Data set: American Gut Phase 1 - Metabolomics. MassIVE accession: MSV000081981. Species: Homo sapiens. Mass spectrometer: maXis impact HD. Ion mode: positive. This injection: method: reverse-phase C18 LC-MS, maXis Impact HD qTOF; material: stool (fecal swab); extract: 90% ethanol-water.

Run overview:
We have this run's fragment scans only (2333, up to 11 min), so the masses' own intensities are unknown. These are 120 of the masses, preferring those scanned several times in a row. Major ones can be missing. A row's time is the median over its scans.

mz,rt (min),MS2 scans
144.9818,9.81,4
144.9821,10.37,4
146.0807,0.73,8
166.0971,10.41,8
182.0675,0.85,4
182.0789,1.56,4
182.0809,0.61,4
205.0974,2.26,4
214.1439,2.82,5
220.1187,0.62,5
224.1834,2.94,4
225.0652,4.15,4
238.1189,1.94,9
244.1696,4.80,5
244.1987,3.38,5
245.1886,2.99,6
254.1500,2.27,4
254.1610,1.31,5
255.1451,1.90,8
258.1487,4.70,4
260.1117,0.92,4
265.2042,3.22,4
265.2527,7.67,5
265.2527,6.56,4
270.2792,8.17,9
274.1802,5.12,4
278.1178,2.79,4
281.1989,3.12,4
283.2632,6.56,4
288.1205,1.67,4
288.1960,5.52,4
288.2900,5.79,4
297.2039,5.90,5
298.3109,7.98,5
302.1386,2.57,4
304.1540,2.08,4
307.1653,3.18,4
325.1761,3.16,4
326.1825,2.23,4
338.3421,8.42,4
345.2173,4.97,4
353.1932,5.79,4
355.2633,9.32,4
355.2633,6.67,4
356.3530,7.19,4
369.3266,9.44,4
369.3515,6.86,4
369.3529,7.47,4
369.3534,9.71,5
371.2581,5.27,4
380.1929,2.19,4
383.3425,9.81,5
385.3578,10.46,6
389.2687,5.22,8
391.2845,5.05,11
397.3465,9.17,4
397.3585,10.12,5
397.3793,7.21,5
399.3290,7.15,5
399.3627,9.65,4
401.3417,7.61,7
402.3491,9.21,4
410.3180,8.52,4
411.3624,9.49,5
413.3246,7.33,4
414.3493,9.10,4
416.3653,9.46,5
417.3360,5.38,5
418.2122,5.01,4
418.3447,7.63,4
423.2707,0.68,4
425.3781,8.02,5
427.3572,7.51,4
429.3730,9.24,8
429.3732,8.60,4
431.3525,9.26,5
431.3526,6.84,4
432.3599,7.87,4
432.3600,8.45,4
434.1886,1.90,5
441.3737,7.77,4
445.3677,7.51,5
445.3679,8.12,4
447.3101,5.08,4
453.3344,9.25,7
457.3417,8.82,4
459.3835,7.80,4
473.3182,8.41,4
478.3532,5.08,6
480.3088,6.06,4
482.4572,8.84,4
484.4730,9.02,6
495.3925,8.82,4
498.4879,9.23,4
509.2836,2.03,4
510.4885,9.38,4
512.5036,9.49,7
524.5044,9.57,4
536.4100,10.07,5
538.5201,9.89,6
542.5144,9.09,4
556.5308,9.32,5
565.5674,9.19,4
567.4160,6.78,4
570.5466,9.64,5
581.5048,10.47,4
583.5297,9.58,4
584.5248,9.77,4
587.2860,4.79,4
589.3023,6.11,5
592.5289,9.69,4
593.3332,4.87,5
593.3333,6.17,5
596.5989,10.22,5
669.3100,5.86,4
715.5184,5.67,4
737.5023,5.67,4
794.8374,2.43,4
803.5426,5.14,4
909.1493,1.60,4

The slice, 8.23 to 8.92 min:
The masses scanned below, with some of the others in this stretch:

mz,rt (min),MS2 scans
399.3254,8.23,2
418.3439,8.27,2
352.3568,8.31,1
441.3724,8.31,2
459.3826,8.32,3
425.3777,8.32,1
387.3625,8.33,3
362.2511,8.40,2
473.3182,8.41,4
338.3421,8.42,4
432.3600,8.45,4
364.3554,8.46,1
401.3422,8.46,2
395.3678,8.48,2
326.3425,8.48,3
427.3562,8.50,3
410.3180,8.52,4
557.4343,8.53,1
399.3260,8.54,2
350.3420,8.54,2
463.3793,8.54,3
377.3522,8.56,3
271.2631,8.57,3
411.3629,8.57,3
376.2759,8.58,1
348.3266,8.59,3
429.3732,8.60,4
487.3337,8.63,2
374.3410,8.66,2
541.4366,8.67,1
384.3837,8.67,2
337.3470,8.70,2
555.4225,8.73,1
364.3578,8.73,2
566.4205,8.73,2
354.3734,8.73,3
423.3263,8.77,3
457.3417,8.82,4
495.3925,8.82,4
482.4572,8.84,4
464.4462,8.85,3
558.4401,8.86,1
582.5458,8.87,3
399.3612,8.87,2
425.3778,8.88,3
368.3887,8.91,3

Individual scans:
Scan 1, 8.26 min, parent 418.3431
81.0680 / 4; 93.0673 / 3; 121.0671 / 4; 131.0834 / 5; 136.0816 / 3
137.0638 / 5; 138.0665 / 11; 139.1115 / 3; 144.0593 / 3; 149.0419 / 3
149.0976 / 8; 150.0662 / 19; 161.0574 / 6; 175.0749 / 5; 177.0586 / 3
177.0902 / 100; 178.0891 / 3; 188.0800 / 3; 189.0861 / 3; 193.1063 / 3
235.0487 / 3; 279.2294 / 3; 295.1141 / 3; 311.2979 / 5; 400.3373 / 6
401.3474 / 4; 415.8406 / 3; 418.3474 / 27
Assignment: Ranked ion formulas (unconfirmed): C25H44N3O2+, score 0.17.

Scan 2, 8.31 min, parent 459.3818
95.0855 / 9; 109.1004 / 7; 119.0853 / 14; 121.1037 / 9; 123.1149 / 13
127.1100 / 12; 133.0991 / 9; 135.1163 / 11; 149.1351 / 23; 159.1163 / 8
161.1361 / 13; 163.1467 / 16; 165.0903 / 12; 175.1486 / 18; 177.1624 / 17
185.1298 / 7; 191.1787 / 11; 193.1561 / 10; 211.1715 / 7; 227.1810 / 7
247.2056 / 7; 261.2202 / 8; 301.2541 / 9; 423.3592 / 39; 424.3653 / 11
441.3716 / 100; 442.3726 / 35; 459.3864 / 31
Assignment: Ion formula C30H51O3+; adduct and structure open. This scan alone may not settle the call.

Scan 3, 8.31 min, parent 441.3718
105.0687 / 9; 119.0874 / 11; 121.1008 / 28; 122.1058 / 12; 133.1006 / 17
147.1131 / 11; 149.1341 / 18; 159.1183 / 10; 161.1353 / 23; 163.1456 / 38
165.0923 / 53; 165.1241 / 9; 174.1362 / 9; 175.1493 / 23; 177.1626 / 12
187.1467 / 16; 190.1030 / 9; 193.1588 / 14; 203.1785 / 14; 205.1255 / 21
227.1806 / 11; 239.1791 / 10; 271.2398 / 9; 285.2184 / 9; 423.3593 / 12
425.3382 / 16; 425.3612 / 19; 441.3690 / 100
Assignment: Small ions: 147.1131 C6H15N2O2+, 121.1008 C9H13+.

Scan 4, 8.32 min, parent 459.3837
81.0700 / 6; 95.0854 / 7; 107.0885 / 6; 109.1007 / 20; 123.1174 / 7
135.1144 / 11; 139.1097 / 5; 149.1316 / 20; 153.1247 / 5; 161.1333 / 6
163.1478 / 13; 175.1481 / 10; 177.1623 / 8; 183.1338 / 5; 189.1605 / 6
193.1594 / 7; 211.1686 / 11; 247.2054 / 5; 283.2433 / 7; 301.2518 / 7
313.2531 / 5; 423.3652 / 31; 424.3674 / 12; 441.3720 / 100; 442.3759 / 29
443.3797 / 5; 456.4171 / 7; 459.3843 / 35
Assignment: Ion C30H51O3+, likely [M+H]+ of C30H50O3; structure open.
Peak formulas, by exact mass: 459.3843 C30H51O3+ (precursor); 441.3720 C30H49O2+ loss of H2O; 313.2531 C22H33O+; 301.2518 C21H33O+; 247.2054 C17H27O+; 211.1686 C13H23O2+; 193.1594 C13H21O+; 175.1481 C13H19+; 163.1478 C12H19+; 149.1316 C11H17+; 123.1174 C9H15+; 109.1007 C8H13+; 95.0854 C7H11+; 81.0700 C6H9+

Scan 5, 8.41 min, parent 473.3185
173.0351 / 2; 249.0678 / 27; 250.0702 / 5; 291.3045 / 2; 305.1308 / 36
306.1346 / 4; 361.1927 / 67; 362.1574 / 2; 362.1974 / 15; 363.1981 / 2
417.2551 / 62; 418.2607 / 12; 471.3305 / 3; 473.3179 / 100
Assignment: Ion C29H46O3P+, likely [M+H]+ of C29H45O3P; structure open. Class: Benzene and substituted derivatives.
Peak formulas, by exact mass: 473.3179 C29H46O3P+ (precursor); 417.2551 C25H38O3P+ loss of C4H8; 361.1927 C21H30O3P+; 305.1308 C17H22O3P+; 249.0678 C13H14O3P+
Chance of each structure for C29H45O3P [M+H]+: 0.25 CC(C)(C)c1ccc(OP(C)(=O)Oc2ccc(C(C)(C)C)cc2C(C)(C)C)c(C(C)(C)C)c1; 0.14 bis(2,4-ditert-butylphenyl) methyl phosphite, COP(Oc1ccc(C(C)(C)C)cc1C(C)(C)C)Oc1ccc(C(C)(C)C)cc1C(C)(C)C; 0.11 Cc1cc(C(C)(C)C)c(OP(O)Oc2ccc(C(C)(C)C)cc2C(C)(C)C)c(C(C)(C)C)c1; 0.50 not listed

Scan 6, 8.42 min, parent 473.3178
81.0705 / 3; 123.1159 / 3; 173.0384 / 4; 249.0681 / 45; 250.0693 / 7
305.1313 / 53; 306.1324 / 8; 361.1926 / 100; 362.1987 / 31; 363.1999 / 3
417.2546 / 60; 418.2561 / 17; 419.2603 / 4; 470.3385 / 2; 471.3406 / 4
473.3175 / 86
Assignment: Ion C29H46O3P+, likely [M+H]+ of C29H45O3P; structure open. Class: Benzene and substituted derivatives.
Peak formulas, by exact mass: 473.3175 C29H46O3P+ (precursor); 417.2546 C25H38O3P+ loss of C4H8; 361.1926 C21H30O3P+; 249.0681 C13H14O3P+
Chance of each structure for C29H45O3P [M+H]+: 0.25 CC(C)(C)c1ccc(OP(C)(=O)Oc2ccc(C(C)(C)C)cc2C(C)(C)C)c(C(C)(C)C)c1; 0.14 bis(2,4-ditert-butylphenyl) methyl phosphite, COP(Oc1ccc(C(C)(C)C)cc1C(C)(C)C)Oc1ccc(C(C)(C)C)cc1C(C)(C)C; 0.11 Cc1cc(C(C)(C)C)c(OP(O)Oc2ccc(C(C)(C)C)cc2C(C)(C)C)c(C(C)(C)C)c1; 0.50 not listed

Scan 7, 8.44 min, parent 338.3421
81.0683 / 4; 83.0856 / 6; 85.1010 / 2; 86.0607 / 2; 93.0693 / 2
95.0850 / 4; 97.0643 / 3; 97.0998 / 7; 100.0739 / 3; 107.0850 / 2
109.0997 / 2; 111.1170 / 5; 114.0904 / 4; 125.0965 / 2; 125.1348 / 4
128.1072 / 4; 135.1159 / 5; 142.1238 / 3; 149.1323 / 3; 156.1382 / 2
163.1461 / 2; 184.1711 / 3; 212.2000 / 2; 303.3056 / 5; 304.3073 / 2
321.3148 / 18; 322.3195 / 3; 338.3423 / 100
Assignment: Ion C22H44NO+, likely [M+H]+ of C22H43NO; structure open. Class: Fatty Acyls.
Peak formulas, by exact mass: 338.3423 C22H44NO+ (precursor); 321.3148 C22H41O+ loss of NH3; 303.3056 C22H39+ loss of H2O + NH3; 212.2000 C13H26NO+; 156.1382 C9H18NO+; 149.1323 C11H17+; 135.1159 C10H15+; 128.1072 C7H14NO+; 125.0965 C8H13O+; 114.0904 C6H12NO+; 111.1170 C8H15+; 107.0850 C8H11+; 97.0643 C6H9O+; 95.0850 C7H11+; 93.0693 C7H9+; 86.0607 C4H8NO+; 85.1010 C6H13+; 83.0856 C6H11+

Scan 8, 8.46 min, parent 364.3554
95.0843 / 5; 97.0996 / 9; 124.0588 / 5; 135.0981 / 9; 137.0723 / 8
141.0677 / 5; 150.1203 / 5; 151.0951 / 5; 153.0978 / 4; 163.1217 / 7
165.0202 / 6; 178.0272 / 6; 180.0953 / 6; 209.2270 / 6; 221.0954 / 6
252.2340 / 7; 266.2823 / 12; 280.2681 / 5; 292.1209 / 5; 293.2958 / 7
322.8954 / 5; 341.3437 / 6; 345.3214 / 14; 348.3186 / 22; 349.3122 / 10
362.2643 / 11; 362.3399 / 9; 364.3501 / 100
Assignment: Unknown.

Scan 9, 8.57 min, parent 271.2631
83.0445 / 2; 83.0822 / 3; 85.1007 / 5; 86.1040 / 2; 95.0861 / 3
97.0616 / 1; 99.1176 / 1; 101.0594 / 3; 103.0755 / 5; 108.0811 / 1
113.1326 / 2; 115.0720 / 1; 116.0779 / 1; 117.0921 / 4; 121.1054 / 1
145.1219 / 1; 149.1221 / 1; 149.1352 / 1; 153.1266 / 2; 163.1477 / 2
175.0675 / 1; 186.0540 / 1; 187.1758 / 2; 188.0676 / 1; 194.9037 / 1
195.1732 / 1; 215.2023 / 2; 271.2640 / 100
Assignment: Ion formula C17H35O2+; adduct and structure open.

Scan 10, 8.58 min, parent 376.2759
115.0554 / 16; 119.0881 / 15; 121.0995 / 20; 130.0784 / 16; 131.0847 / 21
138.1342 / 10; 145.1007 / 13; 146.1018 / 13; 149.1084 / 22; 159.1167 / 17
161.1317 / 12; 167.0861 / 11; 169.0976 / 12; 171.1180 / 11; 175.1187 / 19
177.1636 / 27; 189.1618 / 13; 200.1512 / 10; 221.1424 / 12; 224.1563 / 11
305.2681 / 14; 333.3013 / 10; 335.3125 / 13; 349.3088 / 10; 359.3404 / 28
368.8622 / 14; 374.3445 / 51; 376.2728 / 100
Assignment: Small ions: 161.1317 C12H17+, 159.1167 C12H15+, 145.1007 C11H13+.

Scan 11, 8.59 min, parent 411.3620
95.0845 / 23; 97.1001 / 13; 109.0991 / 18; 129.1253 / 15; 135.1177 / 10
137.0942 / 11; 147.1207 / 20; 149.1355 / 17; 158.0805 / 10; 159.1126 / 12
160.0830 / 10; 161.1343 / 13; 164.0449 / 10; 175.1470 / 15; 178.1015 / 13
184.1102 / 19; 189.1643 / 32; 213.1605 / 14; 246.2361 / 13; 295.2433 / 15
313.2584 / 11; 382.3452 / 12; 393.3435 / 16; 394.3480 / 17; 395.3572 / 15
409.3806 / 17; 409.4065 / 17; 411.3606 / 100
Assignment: Tentative composition C29H47O+. Much of the strong signal is not assigned to this ion.

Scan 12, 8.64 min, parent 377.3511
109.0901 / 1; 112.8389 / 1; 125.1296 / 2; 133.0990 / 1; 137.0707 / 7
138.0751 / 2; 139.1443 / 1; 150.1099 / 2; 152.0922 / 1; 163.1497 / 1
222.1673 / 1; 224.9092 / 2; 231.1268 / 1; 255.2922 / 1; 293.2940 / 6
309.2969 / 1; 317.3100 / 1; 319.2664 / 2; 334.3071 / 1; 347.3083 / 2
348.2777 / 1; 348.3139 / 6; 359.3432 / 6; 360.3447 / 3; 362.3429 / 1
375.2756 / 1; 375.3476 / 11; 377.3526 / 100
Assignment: Small ions: 137.0707 C7H9N2O+.

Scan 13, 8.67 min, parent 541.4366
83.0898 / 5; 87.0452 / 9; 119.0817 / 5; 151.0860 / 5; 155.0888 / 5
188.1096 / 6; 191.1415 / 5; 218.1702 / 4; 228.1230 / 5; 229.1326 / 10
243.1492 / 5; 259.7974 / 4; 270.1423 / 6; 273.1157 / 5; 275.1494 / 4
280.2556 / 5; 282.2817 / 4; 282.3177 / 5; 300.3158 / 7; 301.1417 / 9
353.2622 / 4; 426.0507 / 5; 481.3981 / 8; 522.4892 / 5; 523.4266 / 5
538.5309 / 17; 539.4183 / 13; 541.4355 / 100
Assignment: Mass differences fit H2O to 523.4266. Small ions: 119.0817 C4H11N2O2+.

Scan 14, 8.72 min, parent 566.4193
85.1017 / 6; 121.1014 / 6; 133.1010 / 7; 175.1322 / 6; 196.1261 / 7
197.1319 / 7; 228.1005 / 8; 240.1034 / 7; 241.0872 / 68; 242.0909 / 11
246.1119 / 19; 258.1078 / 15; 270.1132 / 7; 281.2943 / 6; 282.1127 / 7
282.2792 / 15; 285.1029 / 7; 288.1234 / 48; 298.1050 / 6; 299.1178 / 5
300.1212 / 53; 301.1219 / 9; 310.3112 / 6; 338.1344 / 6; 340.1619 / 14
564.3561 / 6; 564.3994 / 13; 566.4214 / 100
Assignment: Small ions: 121.1014 C9H13+, 85.1017 C6H13+.

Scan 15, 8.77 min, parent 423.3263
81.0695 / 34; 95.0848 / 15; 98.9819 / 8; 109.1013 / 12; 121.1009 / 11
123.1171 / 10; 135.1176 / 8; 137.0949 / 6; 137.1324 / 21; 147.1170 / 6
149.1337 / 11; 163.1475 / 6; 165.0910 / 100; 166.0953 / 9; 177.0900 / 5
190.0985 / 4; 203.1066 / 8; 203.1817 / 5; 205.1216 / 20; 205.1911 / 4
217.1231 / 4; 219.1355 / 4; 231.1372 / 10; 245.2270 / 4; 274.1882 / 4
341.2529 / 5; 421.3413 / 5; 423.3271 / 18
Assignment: Tentative composition C29H43O2+. Class: Prenol lipids.
Peak formulas, by exact mass: 423.3271 C29H43O2+ (precursor); 245.2270 C18H29+; 231.1372 C15H19O2+; 205.1216 C13H17O2+; 203.1066 C13H15O2+; 177.0900 C11H13O2+; 165.0910 C10H13O2+; 163.1475 C12H19+; 147.1170 C11H15+; 137.1324 C10H17+; 135.1176 C10H15+; 123.1171 C9H15+; 121.1009 C9H13+; 109.1013 C8H13+; 95.0848 C7H11+; 81.0695 C6H9+

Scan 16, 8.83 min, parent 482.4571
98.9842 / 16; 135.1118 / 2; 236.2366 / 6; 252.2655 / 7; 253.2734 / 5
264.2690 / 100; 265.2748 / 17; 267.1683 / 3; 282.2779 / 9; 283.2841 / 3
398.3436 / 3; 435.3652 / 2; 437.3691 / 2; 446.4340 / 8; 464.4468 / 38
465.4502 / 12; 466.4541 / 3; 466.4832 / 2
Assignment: Cer 18:1;O2/12:0, C30H59NO3, [M+H]+; ceramide by its class-specific fragments.
Peak formulas, by exact mass: 464.4468 C30H58NO2+ loss of H2O; 446.4340 C30H56NO+ loss of 2 H2O; 282.2779 C18H36NO+; 264.2690 C18H34N+; 236.2366 C16H30N+

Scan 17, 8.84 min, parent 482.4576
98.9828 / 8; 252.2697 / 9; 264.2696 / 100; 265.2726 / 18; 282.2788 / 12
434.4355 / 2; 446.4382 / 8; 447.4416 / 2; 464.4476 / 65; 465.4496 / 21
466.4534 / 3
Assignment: Fragments are those of a ceramide. Mass fits Cer 18:1;O2/12:0, C30H59NO3, as [M+H]+.
Peak formulas, by exact mass: 464.4476 C30H58NO2+ loss of H2O; 282.2788 C18H36NO+

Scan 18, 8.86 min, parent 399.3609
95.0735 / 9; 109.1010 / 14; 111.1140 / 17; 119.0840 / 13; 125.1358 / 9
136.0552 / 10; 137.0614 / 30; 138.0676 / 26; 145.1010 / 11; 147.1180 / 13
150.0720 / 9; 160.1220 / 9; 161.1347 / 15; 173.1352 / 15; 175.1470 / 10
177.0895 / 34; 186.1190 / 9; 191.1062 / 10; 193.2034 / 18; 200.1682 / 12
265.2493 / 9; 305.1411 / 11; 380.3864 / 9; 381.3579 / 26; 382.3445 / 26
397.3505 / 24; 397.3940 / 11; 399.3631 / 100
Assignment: Ion formula C28H47O+; adduct and structure open. This scan alone may not settle the call. Much of the strong signal is not assigned to this ion.

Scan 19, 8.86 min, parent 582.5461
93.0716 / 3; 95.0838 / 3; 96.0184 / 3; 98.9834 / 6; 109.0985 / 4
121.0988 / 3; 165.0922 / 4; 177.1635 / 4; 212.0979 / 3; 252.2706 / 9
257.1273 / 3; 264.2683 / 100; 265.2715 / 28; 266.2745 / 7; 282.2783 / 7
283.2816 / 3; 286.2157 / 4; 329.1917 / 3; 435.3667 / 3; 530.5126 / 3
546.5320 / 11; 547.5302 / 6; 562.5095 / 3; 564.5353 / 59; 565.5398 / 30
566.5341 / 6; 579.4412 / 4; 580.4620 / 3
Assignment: Ion C36H72NO4+, likely [M+H]+ of C36H71NO4; structure open. Class: Sphingolipids.
Peak formulas, by exact mass: 564.5353 C36H70NO3+ loss of H2O; 282.2783 C18H36NO+; 264.2683 C18H34N+; 177.1635 C13H21+

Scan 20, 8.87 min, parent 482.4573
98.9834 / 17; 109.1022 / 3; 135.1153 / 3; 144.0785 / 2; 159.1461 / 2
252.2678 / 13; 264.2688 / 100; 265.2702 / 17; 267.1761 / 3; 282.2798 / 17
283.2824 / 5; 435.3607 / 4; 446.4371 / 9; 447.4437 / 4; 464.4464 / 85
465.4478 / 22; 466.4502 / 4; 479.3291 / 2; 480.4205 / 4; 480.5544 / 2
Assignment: Cer 18:1;O2/12:0, C30H59NO3, [M+H]+; ceramide by its class-specific fragments.
Peak formulas, by exact mass: 464.4464 C30H58NO2+ loss of H2O; 282.2798 C18H36NO+; 264.2688 C18H34N+; 252.2678 C17H34N+

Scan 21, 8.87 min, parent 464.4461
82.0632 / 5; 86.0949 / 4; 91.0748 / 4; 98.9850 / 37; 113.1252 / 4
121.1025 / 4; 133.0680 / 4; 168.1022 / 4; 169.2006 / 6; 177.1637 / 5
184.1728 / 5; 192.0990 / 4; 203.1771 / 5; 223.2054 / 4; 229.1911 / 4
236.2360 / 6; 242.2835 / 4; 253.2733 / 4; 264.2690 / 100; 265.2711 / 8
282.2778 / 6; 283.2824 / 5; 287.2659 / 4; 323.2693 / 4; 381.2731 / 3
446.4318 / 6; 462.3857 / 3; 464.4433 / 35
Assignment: Appears at about the same time as scan 16, and together they fit one molecule, C30H59NO3, as [M+H]+ there and [M+H-H2O]+ here. That would make the ion C30H58NO2+.
Peak formulas, by exact mass: 464.4433 C30H58NO2+ (precursor); 282.2778 C18H36NO+; 264.2690 C18H34N+; 242.2835 C16H36N+; 177.1637 C13H21+; 168.1022 C9H14NO2+

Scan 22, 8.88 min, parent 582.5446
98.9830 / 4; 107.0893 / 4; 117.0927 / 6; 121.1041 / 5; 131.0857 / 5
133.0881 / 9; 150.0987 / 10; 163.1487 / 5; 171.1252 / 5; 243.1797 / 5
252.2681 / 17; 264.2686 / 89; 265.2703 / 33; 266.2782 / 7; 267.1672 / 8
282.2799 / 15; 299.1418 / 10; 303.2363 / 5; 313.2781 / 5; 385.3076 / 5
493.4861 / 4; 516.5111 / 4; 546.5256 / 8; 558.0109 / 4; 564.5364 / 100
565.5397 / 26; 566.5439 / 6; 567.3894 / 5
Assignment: Ion C36H72NO4+, likely [M+H]+ of C36H71NO4; structure open. Class: Sphingolipids.
Peak formulas, by exact mass: 564.5364 C36H70NO3+ loss of H2O; 546.5256 C36H68NO2+ loss of 2 H2O; 282.2799 C18H36NO+; 264.2686 C18H34N+; 252.2681 C17H34N+; 163.1487 C12H19+; 131.0857 C10H11+

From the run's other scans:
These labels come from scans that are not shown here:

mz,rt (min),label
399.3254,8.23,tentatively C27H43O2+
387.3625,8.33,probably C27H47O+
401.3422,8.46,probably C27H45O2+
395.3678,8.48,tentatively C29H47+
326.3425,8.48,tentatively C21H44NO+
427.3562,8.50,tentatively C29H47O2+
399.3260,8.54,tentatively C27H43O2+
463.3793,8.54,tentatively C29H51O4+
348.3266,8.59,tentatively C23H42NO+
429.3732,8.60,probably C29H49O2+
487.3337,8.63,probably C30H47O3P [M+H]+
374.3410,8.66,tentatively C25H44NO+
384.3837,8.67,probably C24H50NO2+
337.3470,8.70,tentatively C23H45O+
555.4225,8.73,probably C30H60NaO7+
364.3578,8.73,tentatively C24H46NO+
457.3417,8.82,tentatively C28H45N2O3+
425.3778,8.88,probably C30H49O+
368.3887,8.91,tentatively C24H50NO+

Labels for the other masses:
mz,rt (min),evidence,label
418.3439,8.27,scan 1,not assigned
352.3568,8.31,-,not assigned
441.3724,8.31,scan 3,not assigned
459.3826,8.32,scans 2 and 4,probably C30H50O3 [M+H]+
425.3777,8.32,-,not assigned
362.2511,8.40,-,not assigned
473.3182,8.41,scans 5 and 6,probably C29H45O3P [M+H]+
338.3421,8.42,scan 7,probably C22H43NO [M+H]+
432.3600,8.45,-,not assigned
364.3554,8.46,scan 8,not assigned
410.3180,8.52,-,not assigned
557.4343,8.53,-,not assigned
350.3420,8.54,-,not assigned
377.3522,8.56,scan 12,not assigned
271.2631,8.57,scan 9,probably C17H35O2+
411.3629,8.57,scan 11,tentatively C29H47O+ (the spectrum may be mixed)
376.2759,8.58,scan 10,not assigned
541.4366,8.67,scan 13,not assigned
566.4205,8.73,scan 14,not assigned
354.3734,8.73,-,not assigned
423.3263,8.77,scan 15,tentatively C29H43O2+
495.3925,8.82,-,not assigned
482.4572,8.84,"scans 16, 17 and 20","Cer 18:1;O2/12:0, C30H59NO3 [M+H]+"
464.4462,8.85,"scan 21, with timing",probably [M+H-H2O]+ of the molecule that gives 482.4572 (Cer 18:1;O2/12:0)
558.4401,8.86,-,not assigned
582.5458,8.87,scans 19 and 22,probably C36H71NO4 [M+H]+
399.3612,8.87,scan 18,probably C28H47O+ (the spectrum may be mixed)

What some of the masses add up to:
- At 8.84 min, 2 masses probably come from one molecule, Cer 18:1;O2/12:0 (C30H59NO3): 482.4572 [M+H]+ and 464.4462 [M+H-H2O]+.